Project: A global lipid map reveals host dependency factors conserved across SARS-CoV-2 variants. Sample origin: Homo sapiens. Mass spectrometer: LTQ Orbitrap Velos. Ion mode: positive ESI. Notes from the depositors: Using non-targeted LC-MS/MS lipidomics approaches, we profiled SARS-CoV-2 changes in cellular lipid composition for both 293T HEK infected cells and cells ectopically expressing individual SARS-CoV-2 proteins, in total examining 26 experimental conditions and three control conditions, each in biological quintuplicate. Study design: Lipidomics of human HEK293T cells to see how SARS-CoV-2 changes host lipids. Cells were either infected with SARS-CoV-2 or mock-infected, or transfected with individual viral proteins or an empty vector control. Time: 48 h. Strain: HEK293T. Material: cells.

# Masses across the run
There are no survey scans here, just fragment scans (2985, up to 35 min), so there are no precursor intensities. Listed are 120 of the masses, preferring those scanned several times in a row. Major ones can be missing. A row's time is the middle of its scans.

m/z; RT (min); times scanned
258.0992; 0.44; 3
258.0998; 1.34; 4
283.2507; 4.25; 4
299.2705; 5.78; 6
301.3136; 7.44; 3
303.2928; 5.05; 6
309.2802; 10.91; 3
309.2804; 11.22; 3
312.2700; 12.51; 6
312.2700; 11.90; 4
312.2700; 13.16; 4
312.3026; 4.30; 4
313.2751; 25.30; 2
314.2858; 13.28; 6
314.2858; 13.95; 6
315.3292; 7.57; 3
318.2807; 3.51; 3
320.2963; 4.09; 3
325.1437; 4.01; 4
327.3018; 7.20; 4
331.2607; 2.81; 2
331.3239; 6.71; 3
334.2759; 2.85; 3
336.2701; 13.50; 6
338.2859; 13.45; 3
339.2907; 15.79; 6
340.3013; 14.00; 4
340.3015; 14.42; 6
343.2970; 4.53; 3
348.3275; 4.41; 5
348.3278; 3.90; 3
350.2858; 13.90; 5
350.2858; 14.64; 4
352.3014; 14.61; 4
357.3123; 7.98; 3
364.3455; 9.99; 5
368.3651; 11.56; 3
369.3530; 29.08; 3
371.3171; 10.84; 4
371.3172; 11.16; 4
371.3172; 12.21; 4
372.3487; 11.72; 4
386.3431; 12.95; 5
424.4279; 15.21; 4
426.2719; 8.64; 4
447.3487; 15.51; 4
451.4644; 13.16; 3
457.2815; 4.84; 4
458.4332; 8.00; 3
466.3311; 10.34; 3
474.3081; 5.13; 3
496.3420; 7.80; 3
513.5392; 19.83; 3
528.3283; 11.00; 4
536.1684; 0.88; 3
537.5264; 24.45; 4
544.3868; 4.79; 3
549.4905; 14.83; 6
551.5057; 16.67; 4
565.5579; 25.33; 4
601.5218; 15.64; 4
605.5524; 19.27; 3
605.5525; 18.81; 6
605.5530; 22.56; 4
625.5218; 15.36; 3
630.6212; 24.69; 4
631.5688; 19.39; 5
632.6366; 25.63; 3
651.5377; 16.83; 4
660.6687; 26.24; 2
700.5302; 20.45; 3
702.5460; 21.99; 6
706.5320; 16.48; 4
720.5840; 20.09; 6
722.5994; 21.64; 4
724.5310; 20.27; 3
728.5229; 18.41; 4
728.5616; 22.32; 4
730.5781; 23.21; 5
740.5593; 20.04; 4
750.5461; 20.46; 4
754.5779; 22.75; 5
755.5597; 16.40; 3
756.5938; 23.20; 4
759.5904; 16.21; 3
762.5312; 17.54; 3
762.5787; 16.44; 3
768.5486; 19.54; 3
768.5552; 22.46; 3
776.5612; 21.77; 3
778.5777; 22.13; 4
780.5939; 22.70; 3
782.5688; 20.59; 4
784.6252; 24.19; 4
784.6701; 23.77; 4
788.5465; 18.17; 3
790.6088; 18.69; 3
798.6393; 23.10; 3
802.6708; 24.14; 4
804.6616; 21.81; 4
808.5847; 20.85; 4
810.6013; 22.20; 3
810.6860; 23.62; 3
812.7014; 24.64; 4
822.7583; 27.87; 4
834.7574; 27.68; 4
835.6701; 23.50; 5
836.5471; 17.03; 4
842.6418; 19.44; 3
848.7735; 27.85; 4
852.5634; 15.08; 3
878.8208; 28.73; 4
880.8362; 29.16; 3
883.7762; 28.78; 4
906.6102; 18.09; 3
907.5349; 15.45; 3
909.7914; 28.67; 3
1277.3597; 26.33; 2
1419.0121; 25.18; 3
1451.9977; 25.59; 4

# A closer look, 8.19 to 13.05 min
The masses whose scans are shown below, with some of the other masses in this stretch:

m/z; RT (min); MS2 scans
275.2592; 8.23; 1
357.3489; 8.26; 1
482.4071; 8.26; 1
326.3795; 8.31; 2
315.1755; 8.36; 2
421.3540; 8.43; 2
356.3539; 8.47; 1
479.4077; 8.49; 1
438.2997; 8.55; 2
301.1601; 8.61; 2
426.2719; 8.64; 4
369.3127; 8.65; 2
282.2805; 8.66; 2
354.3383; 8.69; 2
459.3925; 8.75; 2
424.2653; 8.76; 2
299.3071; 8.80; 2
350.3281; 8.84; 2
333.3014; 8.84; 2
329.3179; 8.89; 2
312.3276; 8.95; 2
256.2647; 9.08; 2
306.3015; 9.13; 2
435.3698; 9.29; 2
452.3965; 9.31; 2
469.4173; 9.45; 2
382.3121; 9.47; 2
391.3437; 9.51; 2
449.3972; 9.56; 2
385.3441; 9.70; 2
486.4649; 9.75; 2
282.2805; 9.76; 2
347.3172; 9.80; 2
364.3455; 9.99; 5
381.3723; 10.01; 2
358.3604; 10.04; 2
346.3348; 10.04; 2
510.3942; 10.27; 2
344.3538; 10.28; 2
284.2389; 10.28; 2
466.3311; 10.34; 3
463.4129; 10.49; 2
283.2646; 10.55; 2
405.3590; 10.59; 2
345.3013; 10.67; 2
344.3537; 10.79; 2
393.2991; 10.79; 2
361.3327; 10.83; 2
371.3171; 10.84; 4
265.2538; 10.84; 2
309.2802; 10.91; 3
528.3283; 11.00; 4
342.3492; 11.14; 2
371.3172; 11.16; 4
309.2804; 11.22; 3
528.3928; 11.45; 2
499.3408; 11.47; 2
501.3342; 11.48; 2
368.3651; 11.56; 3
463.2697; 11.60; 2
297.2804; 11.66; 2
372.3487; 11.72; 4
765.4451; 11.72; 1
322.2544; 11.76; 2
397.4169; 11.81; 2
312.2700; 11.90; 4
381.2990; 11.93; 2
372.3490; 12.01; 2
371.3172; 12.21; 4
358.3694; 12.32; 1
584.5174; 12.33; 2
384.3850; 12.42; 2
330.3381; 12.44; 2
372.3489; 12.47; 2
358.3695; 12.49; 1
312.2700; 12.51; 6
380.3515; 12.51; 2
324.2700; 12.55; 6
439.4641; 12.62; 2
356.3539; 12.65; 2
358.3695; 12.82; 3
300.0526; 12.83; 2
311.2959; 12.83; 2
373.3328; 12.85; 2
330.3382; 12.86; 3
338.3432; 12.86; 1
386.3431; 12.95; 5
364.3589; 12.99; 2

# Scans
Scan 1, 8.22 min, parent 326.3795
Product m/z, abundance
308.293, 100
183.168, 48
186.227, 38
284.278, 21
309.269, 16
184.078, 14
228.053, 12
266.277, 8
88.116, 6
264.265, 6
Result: Tentative composition C22H48N+. Much of the strong signal is not assigned to this ion.

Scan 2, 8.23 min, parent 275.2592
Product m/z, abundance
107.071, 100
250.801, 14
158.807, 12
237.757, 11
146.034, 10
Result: Tentative composition C16H35O3+.
Annotated peaks:
  107.071 C4H11O3+
Structure candidates for C16H34O3 [M+H]+, most likely first:
  2-(2-dodecoxyethoxy)ethanol, CCCCCCCCCCCCOCCOCCO: 0.26
  none of these: 0.74

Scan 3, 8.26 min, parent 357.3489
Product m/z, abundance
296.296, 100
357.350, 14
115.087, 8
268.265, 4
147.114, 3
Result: C21H45N2O2+; most likely C21H44N2O2 as [M+H]+. No structure assigned.
Annotated peaks:
  115.087 C5H11N2O+
  296.296 C19H38NO+ (loss of C2H7NO)
  357.350 precursor
Structure candidates for C21H44N2O2 [M+H]+, most likely first:
  3-(hexadecanoylamino)-N,N-dimethylpropan-1-amine oxide, CCCCCCCCCCCCCCCC(=O)NCCC[N+](C)(C)[O-]: 0.15
  N-[3-(2-hydroxyethylamino)propyl]hexadecanamide, CCCCCCCCCCCCCCCC(=O)NCCCNCCO: 0.07
  none of these: 0.78

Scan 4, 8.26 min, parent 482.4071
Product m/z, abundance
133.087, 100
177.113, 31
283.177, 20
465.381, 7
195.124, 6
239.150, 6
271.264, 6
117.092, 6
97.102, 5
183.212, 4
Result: C25H56NO7+; most likely C25H52O7 as [M+NH4]+. No structure assigned.
Annotated peaks:
  97.102 C7H13+
  117.092 C6H13O2+
  183.212 C13H27+
  195.124 C8H19O5+
  239.150 C10H23O6+
  283.177 C12H27O7+
  465.381 C25H53O7+ (loss of NH3)
Structure candidates for C25H52O7 [M+NH4]+, most likely first:
  CCCCCCCCCCCCCOCCOCCOCCOCCOCCOCCO: 0.20
  CCCCCCCCCCCC(C)OCCOCCOCCOCCOCCOCCO (in silico): 0.08
  none of these: 0.72

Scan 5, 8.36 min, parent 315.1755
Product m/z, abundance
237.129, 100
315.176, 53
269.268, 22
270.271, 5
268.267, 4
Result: Ranked ion formulas (unconfirmed): C23H23O+ 0.36. Losses from the precursor: C6H6 to 237.129.

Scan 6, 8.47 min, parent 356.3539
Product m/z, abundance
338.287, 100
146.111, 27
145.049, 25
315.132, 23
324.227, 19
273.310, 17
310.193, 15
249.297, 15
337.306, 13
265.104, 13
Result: Tentative composition C22H46NO2+. Much of the strong signal is not assigned to this ion.

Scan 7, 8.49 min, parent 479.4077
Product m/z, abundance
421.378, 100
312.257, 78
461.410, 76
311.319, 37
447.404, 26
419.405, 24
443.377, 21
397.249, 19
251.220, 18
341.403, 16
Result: Tentative composition C25H55N2O6+. This ion alone may not settle the call. Much of the strong signal is not assigned to this ion.

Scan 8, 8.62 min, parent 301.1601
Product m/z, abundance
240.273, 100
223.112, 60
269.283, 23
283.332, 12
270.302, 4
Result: Ion formula C22H21O+; adduct and structure open. This scan alone may not settle the call. Much of the strong signal is not assigned to this ion.

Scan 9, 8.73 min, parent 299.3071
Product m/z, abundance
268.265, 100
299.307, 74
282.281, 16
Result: C18H39N2O+; most likely C18H38N2O as [M+H]+. No structure assigned.
Annotated peaks:
  268.265 C17H34NO+ (loss of CH5N)
  282.281 C18H36NO+ (loss of NH3)
  299.307 precursor
Structure candidates for C18H38N2O [M+H]+, most likely first:
  N-[3-(methylamino)propyl]tetradecanamide, CCCCCCCCCCCCCC(=O)NCCCNC: 0.28
  none of these: 0.72

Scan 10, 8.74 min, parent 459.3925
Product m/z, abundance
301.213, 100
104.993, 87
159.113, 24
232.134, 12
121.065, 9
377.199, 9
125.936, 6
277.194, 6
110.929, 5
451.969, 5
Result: By mass alone: 159.113 C7H15N2O2+, 121.065 C8H9O+.

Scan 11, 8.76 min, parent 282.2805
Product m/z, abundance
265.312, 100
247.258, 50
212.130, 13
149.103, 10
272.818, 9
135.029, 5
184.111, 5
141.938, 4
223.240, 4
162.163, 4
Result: Tentative composition C18H36NO+. Much of the strong signal is not assigned to this ion.

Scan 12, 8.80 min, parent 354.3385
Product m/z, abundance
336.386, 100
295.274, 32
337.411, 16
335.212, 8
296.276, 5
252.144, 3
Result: Ion formula C22H44NO2+; adduct and structure open. This scan alone may not settle the call. Much of the strong signal is not assigned to this ion.

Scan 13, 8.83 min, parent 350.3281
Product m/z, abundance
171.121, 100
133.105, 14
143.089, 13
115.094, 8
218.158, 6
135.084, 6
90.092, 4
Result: Ion formula C19H44NO4+; adduct and structure open. This ion alone may not settle the call. Much of the strong signal is not assigned to this ion.

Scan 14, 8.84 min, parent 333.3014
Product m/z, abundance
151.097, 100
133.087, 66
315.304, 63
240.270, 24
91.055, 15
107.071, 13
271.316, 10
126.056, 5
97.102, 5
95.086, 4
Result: Tentatively 2-[2-(2-tridecoxyethoxy)ethoxy]ethanol, CCCCCCCCCCCCCOCCOCCOCCO or a related isomer (C19H40O4, [M+H]+). Class: Organooxygen compounds.
Annotated peaks:
  91.055 C7H7+
  97.102 C7H13+
  107.071 C4H11O3+
  151.097 C6H15O4+

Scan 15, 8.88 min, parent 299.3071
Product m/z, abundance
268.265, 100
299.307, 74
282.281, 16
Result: C18H39N2O+; most likely C18H38N2O as [M+H]+. No structure assigned.
Annotated peaks:
  268.265 C17H34NO+ (loss of CH5N)
  282.281 C18H36NO+ (loss of NH3)
  299.307 precursor
Structure candidates for C18H38N2O [M+H]+, most likely first:
  N-[3-(methylamino)propyl]tetradecanamide, CCCCCCCCCCCCCC(=O)NCCCNC: 0.44
  none of these: 0.56

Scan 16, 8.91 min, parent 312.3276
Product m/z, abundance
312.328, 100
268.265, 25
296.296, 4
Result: Ion formula C20H42NO+; adduct and structure open.
Annotated peaks:
  268.265 C17H34NO+ (loss of C3H8)
  296.296 C19H38NO+ (loss of CH4)
  312.328 precursor

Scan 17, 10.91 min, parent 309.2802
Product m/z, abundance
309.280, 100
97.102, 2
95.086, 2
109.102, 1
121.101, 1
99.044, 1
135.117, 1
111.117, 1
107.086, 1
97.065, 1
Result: Ion formula C20H37O2+; adduct and structure open.
Annotated peaks:
  95.086 C7H11+
  97.065 C6H9O+
  97.102 C7H13+
  99.044 C5H7O2+
  107.086 C8H11+
  109.102 C8H13+
  111.117 C8H15+
  121.101 C9H13+
  135.117 C10H15+
  309.280 precursor

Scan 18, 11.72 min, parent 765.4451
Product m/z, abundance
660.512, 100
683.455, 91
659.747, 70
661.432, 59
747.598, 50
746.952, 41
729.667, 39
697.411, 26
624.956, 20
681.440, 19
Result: Tentative composition C41H65O13+.

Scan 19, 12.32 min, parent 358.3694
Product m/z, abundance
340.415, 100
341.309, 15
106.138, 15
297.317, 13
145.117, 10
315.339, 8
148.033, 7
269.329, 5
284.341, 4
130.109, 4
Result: Ion formula C22H48NO2+; adduct and structure open. Much of the strong signal is not assigned to this ion.

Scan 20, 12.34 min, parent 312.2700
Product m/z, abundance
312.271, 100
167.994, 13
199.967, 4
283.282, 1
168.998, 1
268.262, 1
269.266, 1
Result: Tentative composition C22H34N+. May be an in-source fragment.

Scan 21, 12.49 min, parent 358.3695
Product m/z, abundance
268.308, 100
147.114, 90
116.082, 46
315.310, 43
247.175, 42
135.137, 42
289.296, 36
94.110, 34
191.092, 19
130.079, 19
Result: Tentative composition C22H48NO2+.

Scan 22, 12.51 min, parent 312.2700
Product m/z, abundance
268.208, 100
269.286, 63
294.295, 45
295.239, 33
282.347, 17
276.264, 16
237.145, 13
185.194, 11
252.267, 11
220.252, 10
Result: Tentative composition C22H34N+. Much of the strong signal is not assigned to this ion.

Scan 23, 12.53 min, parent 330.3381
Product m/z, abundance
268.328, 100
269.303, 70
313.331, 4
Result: Tentative composition C20H44NO2+. Much of the strong signal is not assigned to this ion.

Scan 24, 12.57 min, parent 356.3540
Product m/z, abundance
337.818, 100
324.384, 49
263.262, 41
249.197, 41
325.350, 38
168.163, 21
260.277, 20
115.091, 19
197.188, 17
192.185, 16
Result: Tentative composition C22H46NO2+. Much of the strong signal is not assigned to this ion.

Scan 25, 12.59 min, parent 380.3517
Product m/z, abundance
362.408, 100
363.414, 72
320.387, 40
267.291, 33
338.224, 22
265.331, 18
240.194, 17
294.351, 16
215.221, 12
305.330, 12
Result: Tentative composition C22H47NNaO2+. This ion alone may not settle the call. Much of the strong signal is not assigned to this ion.

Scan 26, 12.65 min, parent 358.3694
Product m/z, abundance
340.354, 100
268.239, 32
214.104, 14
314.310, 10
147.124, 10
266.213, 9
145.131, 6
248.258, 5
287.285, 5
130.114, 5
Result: Tentative composition C22H48NO2+.

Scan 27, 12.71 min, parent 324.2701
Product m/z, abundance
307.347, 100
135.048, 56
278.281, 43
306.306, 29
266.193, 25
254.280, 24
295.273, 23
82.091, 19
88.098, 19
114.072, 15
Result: Tentative composition C23H34N+. This scan alone may not settle the call. Much of the strong signal is not assigned to this ion.

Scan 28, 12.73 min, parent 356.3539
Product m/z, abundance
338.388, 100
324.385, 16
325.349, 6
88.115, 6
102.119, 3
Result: Ion formula C22H46NO2+; adduct and structure open. Much of the strong signal is not assigned to this ion.

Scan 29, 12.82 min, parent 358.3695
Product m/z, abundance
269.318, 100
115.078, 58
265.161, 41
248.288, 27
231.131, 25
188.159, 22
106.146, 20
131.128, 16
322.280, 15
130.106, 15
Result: Tentative composition C22H48NO2+.

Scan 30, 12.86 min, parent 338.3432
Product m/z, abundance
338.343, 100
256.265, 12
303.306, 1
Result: C22H44NO+; most likely C22H43NO as [M+H]+. No structure assigned.
Annotated peaks:
  256.265 C16H34NO+ (loss of C6H10)
  303.306 C22H39+ (loss of H2O + NH3)
  338.343 precursor
Structure candidates for C22H43NO [M+H]+, most likely first:
  N-cyclohexylhexadecanamide, CCCCCCCCCCCCCCCC(=O)NC1CCCCC1: 0.11
  none of these: 0.89

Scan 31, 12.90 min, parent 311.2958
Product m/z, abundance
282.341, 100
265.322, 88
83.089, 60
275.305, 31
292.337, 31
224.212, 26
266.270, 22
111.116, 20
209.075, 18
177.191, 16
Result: Tentative composition C20H39O2+. This scan alone may not settle the call. Much of the strong signal is not assigned to this ion.

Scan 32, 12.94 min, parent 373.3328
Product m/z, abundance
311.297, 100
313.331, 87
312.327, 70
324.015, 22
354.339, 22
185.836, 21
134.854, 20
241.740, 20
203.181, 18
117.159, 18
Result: C22H45O4+; most likely C22H44O4 as [M+H]+. No structure assigned.

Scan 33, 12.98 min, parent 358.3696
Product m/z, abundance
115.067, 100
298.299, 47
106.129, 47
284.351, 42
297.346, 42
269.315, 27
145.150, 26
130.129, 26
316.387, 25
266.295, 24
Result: Tentative composition C22H48NO2+. Much of the strong signal is not assigned to this ion.

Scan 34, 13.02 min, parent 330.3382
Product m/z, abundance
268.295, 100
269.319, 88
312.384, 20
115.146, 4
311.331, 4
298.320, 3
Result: Tentative composition C20H44NO2+. This scan alone may not settle the call. Much of the strong signal is not assigned to this ion.

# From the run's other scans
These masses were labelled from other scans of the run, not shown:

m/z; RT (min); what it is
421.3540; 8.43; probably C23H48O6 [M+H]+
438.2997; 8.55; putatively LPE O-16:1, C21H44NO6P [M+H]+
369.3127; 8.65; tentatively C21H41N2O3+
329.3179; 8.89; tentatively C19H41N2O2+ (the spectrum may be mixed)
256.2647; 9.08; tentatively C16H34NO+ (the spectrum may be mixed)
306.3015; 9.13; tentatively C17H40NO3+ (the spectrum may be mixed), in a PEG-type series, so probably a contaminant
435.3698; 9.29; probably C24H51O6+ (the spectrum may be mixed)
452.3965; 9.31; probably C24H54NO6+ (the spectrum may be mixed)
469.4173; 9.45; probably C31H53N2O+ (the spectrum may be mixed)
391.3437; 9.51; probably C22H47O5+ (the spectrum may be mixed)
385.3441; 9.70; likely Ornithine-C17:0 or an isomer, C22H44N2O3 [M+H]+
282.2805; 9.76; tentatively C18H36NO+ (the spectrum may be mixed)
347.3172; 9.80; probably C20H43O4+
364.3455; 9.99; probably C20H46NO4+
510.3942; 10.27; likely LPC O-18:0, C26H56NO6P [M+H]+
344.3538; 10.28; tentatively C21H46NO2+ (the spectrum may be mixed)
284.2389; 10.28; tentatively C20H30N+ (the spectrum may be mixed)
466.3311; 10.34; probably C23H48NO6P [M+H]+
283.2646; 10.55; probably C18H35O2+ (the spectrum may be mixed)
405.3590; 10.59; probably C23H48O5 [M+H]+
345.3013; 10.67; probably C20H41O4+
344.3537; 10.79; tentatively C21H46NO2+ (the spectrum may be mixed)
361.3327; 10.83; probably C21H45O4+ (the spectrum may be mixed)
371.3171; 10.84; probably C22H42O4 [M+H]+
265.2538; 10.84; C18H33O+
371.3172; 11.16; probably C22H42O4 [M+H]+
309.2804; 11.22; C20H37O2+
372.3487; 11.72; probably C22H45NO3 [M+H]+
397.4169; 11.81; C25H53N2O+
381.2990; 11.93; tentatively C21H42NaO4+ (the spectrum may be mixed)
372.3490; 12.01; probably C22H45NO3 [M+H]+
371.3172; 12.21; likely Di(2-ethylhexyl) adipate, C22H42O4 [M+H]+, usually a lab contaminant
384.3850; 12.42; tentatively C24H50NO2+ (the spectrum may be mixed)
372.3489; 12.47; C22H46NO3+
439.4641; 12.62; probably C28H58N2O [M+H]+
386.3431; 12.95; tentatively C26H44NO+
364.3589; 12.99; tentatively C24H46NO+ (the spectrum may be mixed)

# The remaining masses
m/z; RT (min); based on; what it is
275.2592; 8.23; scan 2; tentatively C16H35O3+
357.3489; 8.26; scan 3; probably C21H44N2O2 [M+H]+
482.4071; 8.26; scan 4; probably C25H52O7 [M+NH4]+, in a PEG-type series, so probably a contaminant
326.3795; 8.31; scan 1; tentatively C22H48N+ (the spectrum may be mixed)
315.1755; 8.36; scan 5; no label
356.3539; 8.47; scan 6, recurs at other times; tentatively C22H46NO2+ (the spectrum may be mixed) (perhaps background, or a peak's tail)
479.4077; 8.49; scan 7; tentatively C25H55N2O6+ (the spectrum may be mixed)
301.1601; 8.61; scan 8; probably C22H21O+ (the spectrum may be mixed)
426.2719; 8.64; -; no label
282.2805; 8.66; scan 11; tentatively C18H36NO+ (the spectrum may be mixed)
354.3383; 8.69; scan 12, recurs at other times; probably C22H44NO2+ (the spectrum may be mixed) (perhaps background, or a peak's tail)
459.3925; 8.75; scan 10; no label
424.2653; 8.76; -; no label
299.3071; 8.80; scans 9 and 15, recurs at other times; probably C18H38N2O [M+H]+ (perhaps background, or a peak's tail)
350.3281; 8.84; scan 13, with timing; probably [M+NH4]+ of the molecule that gives 333.3014 (tentatively 2-[2-(2-tridecoxyethoxy)ethoxy]ethanol or an isomer), usually a lab contaminant
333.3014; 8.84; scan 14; tentatively 2-[2-(2-tridecoxyethoxy)ethoxy]ethanol or an isomer, C19H40O4 [M+H]+, usually a lab contaminant
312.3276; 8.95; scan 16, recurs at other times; C20H42NO+ (perhaps background, or a peak's tail)
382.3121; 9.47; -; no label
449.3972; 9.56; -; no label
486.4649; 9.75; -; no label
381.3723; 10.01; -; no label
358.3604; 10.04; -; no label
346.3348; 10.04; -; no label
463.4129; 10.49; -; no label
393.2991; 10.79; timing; probably [M+Na]+ of the molecule that gives 371.3171 (C22H42O4)
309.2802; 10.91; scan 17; C20H37O2+
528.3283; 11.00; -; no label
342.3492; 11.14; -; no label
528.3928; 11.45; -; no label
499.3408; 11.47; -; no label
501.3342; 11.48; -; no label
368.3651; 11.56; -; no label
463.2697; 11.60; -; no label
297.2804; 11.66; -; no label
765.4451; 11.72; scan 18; tentatively C41H65O13+
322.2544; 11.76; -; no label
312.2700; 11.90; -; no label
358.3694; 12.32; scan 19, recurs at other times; probably C22H48NO2+ (the spectrum may be mixed) (perhaps background, or a peak's tail)
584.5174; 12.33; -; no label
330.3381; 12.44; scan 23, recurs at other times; tentatively C20H44NO2+ (the spectrum may be mixed) (perhaps background, or a peak's tail)
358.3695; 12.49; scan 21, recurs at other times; tentatively C22H48NO2+ (perhaps background, or a peak's tail)
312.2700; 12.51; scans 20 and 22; tentatively C22H34N+
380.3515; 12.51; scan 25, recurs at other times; tentatively C22H47NNaO2+ (the spectrum may be mixed) (perhaps background, or a peak's tail)
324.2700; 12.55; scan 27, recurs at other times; tentatively C23H34N+ (the spectrum may be mixed) (perhaps background, or a peak's tail)
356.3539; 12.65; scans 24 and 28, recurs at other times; tentatively C22H46NO2+ (the spectrum may be mixed) (perhaps background, or a peak's tail)
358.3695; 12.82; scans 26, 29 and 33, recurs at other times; tentatively C22H48NO2+ (perhaps background, or a peak's tail)
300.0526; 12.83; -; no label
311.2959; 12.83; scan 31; tentatively C20H39O2+ (the spectrum may be mixed)
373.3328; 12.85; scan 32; probably C22H44O4 [M+H]+
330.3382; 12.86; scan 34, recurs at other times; tentatively C20H44NO2+ (the spectrum may be mixed) (perhaps background, or a peak's tail)
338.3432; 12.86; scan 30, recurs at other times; probably C22H43NO [M+H]+ (perhaps background, or a peak's tail)

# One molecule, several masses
- At 8.84 min, 2 masses probably come from one molecule, tentatively 2-[2-(2-tridecoxyethoxy)ethoxy]ethanol or an isomer (C19H40O4), usually a lab contaminant: 333.3014 [M+H]+ and 350.3281 [M+NH4]+.
- At 10.84 min, 2 masses probably come from one molecule, C22H42O4: 371.3171 [M+H]+ and 393.2991 [M+Na]+.